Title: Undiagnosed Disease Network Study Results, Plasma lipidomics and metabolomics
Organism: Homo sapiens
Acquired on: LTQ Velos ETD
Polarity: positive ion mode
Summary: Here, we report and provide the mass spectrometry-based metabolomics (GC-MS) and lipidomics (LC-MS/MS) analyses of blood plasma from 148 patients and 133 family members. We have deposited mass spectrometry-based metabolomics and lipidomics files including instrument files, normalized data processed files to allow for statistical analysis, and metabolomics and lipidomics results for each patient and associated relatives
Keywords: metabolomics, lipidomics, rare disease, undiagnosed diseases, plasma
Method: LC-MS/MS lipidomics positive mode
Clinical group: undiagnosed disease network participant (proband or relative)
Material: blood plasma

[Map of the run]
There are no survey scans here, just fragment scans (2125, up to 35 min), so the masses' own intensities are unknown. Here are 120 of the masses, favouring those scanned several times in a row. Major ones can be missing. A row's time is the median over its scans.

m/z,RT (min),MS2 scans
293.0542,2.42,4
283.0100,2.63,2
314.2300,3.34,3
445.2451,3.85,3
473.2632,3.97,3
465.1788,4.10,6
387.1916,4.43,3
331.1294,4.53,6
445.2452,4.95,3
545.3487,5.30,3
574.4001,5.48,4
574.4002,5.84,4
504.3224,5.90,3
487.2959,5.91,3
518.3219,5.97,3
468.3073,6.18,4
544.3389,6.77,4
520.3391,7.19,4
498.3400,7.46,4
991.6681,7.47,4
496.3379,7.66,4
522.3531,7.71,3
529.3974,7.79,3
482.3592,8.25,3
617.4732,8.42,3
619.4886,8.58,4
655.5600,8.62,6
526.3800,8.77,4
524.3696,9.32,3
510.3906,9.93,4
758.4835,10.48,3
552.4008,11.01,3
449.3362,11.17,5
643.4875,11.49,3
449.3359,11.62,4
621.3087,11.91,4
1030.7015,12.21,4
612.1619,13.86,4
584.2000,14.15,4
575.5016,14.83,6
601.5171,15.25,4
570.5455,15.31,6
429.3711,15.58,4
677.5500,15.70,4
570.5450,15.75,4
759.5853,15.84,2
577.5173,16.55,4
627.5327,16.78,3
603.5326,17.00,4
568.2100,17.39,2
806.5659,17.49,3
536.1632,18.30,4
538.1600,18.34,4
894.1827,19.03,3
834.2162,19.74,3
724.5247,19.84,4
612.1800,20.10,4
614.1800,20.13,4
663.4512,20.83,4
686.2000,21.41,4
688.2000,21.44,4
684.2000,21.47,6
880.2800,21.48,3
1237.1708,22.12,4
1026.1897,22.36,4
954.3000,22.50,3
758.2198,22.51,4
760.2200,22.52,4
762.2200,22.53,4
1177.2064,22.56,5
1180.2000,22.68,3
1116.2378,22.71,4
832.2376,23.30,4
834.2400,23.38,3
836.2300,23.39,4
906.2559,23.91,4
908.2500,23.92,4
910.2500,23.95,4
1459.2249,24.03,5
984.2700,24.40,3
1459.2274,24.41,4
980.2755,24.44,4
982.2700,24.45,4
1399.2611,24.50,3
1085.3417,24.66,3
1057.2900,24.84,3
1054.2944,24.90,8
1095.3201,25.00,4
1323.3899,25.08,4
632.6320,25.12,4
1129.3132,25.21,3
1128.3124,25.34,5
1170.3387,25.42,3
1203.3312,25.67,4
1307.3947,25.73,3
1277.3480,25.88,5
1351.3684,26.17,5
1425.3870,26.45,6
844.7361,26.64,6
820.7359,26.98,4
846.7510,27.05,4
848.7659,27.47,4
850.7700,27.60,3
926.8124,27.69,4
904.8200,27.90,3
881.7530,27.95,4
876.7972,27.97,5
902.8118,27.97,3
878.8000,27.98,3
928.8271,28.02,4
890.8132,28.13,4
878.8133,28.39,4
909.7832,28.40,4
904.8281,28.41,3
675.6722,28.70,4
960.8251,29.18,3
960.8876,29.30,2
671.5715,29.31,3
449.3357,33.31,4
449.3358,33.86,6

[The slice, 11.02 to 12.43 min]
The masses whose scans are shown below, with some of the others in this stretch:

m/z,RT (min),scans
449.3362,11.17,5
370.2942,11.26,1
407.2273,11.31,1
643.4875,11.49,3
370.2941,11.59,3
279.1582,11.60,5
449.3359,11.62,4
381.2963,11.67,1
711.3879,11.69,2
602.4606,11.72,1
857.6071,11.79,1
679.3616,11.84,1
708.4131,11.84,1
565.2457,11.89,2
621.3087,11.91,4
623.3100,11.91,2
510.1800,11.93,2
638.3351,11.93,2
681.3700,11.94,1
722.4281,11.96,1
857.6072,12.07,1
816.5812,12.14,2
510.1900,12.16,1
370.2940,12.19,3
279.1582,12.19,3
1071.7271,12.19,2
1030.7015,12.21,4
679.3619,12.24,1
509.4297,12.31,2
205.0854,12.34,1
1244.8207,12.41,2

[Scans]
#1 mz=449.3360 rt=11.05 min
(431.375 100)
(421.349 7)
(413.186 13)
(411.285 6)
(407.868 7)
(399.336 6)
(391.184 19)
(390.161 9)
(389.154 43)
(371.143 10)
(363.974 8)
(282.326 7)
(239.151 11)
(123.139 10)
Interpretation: Best ion formula, uncertain: C26H45N2O4+. A better scan would help confirm this. Some main peaks are unassigned, so the spectrum may be mixed.

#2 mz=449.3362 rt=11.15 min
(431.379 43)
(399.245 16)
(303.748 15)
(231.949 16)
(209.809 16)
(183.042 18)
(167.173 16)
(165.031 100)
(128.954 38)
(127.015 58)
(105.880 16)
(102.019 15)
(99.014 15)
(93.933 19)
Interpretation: Best ion formula, uncertain: C26H45N2O4+. A better scan would help confirm this. Some main peaks are unassigned, so the spectrum may be mixed.

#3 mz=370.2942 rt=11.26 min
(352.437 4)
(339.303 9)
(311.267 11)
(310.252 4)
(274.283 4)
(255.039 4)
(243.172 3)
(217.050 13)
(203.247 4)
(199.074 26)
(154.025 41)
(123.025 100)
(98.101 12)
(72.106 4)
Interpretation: Best ion formula, uncertain: C21H40NO4+. A better scan would help confirm this.

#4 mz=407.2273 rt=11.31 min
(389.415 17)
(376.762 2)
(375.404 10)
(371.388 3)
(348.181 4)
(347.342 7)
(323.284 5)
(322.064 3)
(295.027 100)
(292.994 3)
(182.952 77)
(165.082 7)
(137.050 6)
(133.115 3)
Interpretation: Best ion formula, uncertain: C20H39O4S2+. A better scan would help confirm this. Some main peaks are unassigned, so the spectrum may be mixed.

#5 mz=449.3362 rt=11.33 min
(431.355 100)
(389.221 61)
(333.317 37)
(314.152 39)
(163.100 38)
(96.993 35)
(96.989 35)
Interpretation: Best ion formula, uncertain: C26H45N2O4+. A better scan would help confirm this.

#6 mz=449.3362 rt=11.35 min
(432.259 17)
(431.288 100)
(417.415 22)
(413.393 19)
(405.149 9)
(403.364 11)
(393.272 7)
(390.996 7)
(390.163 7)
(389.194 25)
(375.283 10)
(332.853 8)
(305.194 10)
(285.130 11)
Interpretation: Best ion formula, uncertain: C26H45N2O4+. A better scan would help confirm this. Some main peaks are unassigned, so the spectrum may be mixed.

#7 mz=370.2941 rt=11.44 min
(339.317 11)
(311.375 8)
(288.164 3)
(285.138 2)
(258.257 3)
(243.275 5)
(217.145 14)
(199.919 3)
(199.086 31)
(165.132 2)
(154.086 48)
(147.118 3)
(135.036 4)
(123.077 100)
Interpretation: Best ion formula, uncertain: C21H40NO4+.

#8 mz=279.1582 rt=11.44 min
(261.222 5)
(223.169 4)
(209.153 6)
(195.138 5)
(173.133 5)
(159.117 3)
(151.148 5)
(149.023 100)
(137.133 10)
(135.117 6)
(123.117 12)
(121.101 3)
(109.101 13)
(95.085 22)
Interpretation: Likely formula C16H22O4 ([M+H]+, ion C16H23O4+). Class: Benzene and substituted derivatives.
Peak assignments: 95.085 C7H11+ | 109.101 C8H13+ | 123.117 C9H15+ | 135.117 C10H15+ | 137.133 C10H17+ | 149.023 C8H5O3+ | 151.148 C11H19+ | 173.133 C13H17+ | 195.138 C12H19O2+ loss of C4H4O2 | 209.153 C13H21O2+ loss of C3H2O2

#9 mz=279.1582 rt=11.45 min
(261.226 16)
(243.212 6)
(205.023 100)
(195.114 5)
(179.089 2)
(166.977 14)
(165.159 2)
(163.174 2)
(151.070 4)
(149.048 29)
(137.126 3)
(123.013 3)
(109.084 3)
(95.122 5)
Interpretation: Ion formula C16H23O4+; adduct and structure open. A better scan would help confirm this. Some main peaks are unassigned, so the spectrum may be mixed.

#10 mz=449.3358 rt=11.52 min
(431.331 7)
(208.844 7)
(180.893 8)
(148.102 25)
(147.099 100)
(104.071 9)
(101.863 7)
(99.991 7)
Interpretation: Best ion formula, uncertain: C26H45N2O4+. A better scan would help confirm this. Some main peaks are unassigned, so the spectrum may be mixed.

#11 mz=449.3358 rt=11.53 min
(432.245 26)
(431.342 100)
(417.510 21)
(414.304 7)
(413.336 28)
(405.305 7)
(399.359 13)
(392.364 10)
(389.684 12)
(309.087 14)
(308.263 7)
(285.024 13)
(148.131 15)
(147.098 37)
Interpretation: Best ion formula, uncertain: C26H45N2O4+. A better scan would help confirm this. Some main peaks are unassigned, so the spectrum may be mixed.

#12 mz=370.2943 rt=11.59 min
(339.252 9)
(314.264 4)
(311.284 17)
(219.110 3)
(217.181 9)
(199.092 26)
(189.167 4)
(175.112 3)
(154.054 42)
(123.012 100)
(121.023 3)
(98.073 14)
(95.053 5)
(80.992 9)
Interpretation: Best ion formula, uncertain: C21H40NO4+. A better scan would help confirm this. Some main peaks are unassigned, so the spectrum may be mixed.

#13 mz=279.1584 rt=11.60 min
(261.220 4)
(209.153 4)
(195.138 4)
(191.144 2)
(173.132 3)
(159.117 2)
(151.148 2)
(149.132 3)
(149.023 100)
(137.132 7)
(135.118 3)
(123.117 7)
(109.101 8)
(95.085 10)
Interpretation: Likely formula C16H22O4 ([M+H]+, ion C16H23O4+). Class: Benzene and substituted derivatives.
Peak assignments: 95.085 C7H11+ | 109.101 C8H13+ | 123.117 C9H15+ | 137.132 C10H17+ | 149.023 C8H5O3+ | 209.153 C13H21O2+ loss of C3H2O2

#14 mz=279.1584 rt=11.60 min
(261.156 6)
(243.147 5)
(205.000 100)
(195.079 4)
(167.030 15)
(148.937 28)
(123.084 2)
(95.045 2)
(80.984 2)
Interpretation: Ion formula C16H23O4+; adduct and structure open. A better scan would help confirm this. Some main peaks are unassigned, so the spectrum may be mixed.

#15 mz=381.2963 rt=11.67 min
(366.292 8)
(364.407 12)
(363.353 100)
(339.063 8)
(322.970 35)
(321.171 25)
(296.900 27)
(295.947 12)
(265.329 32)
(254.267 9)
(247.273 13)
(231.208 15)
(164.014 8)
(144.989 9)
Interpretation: Best ion formula, uncertain: C21H42NaO4+. A better scan would help confirm this.

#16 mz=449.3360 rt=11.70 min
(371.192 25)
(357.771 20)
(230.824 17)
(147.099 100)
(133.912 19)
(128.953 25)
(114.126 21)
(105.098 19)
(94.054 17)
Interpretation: Best ion formula, uncertain: C26H45N2O4+. A better scan would help confirm this. Some main peaks are unassigned, so the spectrum may be mixed.

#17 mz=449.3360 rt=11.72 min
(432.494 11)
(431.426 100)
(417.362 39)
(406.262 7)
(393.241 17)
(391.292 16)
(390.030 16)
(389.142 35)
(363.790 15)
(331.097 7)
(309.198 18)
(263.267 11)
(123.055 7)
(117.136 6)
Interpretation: Best ion formula, uncertain: C26H45N2O4+. A better scan would help confirm this. Some main peaks are unassigned, so the spectrum may be mixed.

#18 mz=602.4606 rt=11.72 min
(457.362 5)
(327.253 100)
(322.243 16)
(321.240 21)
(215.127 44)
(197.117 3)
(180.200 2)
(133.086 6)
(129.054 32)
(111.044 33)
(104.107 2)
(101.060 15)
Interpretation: Likely formula C33H60O8 ([M+NH4]+, ion C33H64NO8+). Class: Fatty Acyls.
Peak assignments: 101.060 C5H9O2+ | 111.044 C6H7O2+ | 129.054 C6H9O3+ | 215.127 C11H19O4+ | 327.253 C19H35O4+

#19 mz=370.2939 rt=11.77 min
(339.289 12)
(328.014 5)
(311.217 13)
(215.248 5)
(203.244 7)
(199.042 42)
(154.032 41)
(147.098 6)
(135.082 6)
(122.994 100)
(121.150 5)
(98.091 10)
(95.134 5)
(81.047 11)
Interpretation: Best ion formula, uncertain: C21H40NO4+.

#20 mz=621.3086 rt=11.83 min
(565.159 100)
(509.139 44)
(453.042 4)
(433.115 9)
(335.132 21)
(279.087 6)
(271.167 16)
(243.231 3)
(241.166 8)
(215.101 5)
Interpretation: Ion formula C33H51O7P2+; adduct and structure open. A better scan would help confirm this. Some main peaks are unassigned, so the spectrum may be mixed.

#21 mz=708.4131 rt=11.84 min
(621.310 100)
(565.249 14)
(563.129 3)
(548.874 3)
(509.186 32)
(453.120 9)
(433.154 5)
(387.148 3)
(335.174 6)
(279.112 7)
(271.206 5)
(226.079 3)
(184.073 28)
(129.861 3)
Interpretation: Tentative formulas, best first: C38H64NO7P2+, score 0.22. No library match.

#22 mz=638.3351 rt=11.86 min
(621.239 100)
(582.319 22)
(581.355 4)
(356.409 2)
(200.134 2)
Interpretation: Best ion formula, uncertain: C33H54NO7P2+. Another ion of the same compound would help confirm this. Some main peaks are unassigned, so the spectrum may be mixed.

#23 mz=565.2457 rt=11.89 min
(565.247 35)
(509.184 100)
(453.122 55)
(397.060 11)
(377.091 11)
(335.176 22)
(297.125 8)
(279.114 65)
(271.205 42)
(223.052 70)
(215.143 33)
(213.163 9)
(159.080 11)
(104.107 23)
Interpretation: Best ion formula, uncertain: C29H43O7P2+.
Peak assignments: 159.080 C11H11O+ | 213.163 C16H21+ | 215.143 C15H19O+ | 223.052 C11H12O3P+ | 271.205 C19H27O+ | 279.114 C15H20O3P+ | 297.125 C15H22O4P+ | 335.176 C19H28O3P+ | 377.091 C15H23O7P2+ | 397.060 C17H19O7P2+ | 453.122 C21H27O7P2+ | 509.184 C25H35O7P2+ loss of C4H8 | 565.247 C29H43O7P2+ (precursor)

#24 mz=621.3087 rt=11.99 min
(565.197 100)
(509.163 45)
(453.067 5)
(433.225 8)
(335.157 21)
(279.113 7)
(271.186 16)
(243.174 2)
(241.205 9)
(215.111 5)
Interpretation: Ion formula C33H51O7P2+; adduct and structure open. A better scan would help confirm this. Some main peaks are unassigned, so the spectrum may be mixed.

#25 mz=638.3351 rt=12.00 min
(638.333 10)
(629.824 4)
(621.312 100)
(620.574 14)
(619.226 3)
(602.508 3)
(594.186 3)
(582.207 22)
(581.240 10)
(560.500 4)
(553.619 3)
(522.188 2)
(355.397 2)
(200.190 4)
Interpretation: Best ion formula, uncertain: C33H54NO7P2+. Another ion of the same compound would help confirm this.
Peak assignments: 621.312 C33H51O7P2+ loss of NH3 | 638.333 C33H54NO7P2+ (precursor)

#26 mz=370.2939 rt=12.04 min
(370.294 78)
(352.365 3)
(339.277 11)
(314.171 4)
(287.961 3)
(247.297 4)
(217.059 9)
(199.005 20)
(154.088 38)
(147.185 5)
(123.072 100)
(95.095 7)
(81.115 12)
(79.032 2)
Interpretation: Best ion formula, uncertain: C21H40NO4+. A better scan would help confirm this. Some main peaks are unassigned, so the spectrum may be mixed.

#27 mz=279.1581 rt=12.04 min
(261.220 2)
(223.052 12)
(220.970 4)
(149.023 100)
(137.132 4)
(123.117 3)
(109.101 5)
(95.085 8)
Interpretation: Tentatively Dibutyl phthalate, CCCCOC(=O)c1ccccc1C(=O)OCCCC or a related isomer (C16H22O4, [M+H]+). Class: Benzene and substituted derivatives.
Peak assignments: 95.085 C7H11+ | 109.101 C8H13+ | 149.023 C8H5O3+

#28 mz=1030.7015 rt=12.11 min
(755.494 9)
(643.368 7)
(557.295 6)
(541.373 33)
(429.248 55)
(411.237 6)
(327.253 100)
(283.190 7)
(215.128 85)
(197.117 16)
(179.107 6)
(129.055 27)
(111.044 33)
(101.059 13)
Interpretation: Low-mass fragments fit 129.055 C6H9O3+, 111.044 C6H7O2+. No formula scored well. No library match.

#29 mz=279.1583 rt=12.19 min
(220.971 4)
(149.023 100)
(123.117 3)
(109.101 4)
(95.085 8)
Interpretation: Tentatively Dibutyl phthalate, CCCCOC(=O)c1ccccc1C(=O)OCCCC or a related isomer (C16H22O4, [M+H]+). Class: Benzene and substituted derivatives.
Peak assignments: 95.085 C7H11+ | 109.101 C8H13+ | 149.023 C8H5O3+

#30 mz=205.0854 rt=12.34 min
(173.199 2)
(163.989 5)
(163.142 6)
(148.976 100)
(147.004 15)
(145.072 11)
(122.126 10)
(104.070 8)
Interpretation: Ion formula C12H13O3+; adduct and structure open. A better scan would help confirm this. Some main peaks are unassigned, so the spectrum may be mixed.

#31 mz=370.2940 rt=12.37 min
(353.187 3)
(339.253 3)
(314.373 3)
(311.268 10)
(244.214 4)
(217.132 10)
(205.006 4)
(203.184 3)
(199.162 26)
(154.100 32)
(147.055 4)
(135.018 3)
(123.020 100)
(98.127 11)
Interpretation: Best ion formula, uncertain: C21H40NO4+. Some main peaks are unassigned, so the spectrum may be mixed.

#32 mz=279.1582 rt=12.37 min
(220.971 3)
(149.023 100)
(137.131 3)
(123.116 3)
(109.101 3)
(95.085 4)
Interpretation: Tentatively Dibutyl phthalate, CCCCOC(=O)c1ccccc1C(=O)OCCCC or a related isomer (C16H22O4, [M+H]+). Class: Benzene and substituted derivatives.
Peak assignments: 149.023 C8H5O3+

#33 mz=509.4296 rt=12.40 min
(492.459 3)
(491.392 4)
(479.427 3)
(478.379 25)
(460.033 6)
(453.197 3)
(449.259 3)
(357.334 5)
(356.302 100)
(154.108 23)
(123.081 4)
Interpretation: Low-mass fragments fit 154.108 C6H12N5+. Tentative formulas, best first: C30H57N2O4+, score 0.11. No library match.

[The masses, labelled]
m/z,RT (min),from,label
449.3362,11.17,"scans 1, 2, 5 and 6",tentatively C26H45N2O4+ (the spectrum may be mixed)
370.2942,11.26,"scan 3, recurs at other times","tentatively C21H40NO4+ (perhaps background, or a peak's tail)"
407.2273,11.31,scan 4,tentatively C20H39O4S2+ (the spectrum may be mixed)
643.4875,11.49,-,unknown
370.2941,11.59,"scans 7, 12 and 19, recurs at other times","tentatively C21H40NO4+ (perhaps background, or a peak's tail)"
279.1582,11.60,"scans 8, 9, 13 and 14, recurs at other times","probably C16H22O4 [M+H]+ (perhaps background, or a peak's tail)"
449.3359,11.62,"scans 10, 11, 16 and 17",tentatively C26H45N2O4+ (the spectrum may be mixed)
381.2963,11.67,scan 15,tentatively C21H42NaO4+
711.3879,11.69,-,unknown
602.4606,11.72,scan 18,probably C33H60O8 [M+NH4]+
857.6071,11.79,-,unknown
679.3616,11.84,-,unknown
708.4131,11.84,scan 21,unknown
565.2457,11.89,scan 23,tentatively C29H43O7P2+
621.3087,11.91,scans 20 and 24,probably C33H51O7P2+ (the spectrum may be mixed)
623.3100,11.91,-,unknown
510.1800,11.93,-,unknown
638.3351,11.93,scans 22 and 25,tentatively C33H54NO7P2+ (the spectrum may be mixed)
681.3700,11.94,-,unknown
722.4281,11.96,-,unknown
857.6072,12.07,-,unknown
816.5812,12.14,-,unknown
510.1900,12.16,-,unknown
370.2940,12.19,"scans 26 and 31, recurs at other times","tentatively C21H40NO4+ (the spectrum may be mixed) (perhaps background, or a peak's tail)"
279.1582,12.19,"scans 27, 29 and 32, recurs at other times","tentatively Dibutyl phthalate or an isomer, C16H22O4 [M+H]+, usually a lab contaminant (perhaps background, or a peak's tail)"
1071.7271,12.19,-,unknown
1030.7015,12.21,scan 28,unknown
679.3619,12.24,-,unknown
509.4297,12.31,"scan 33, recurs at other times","unknown (perhaps background, or a peak's tail)"
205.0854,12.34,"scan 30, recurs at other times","probably C12H13O3+ (the spectrum may be mixed) (perhaps background, or a peak's tail)"
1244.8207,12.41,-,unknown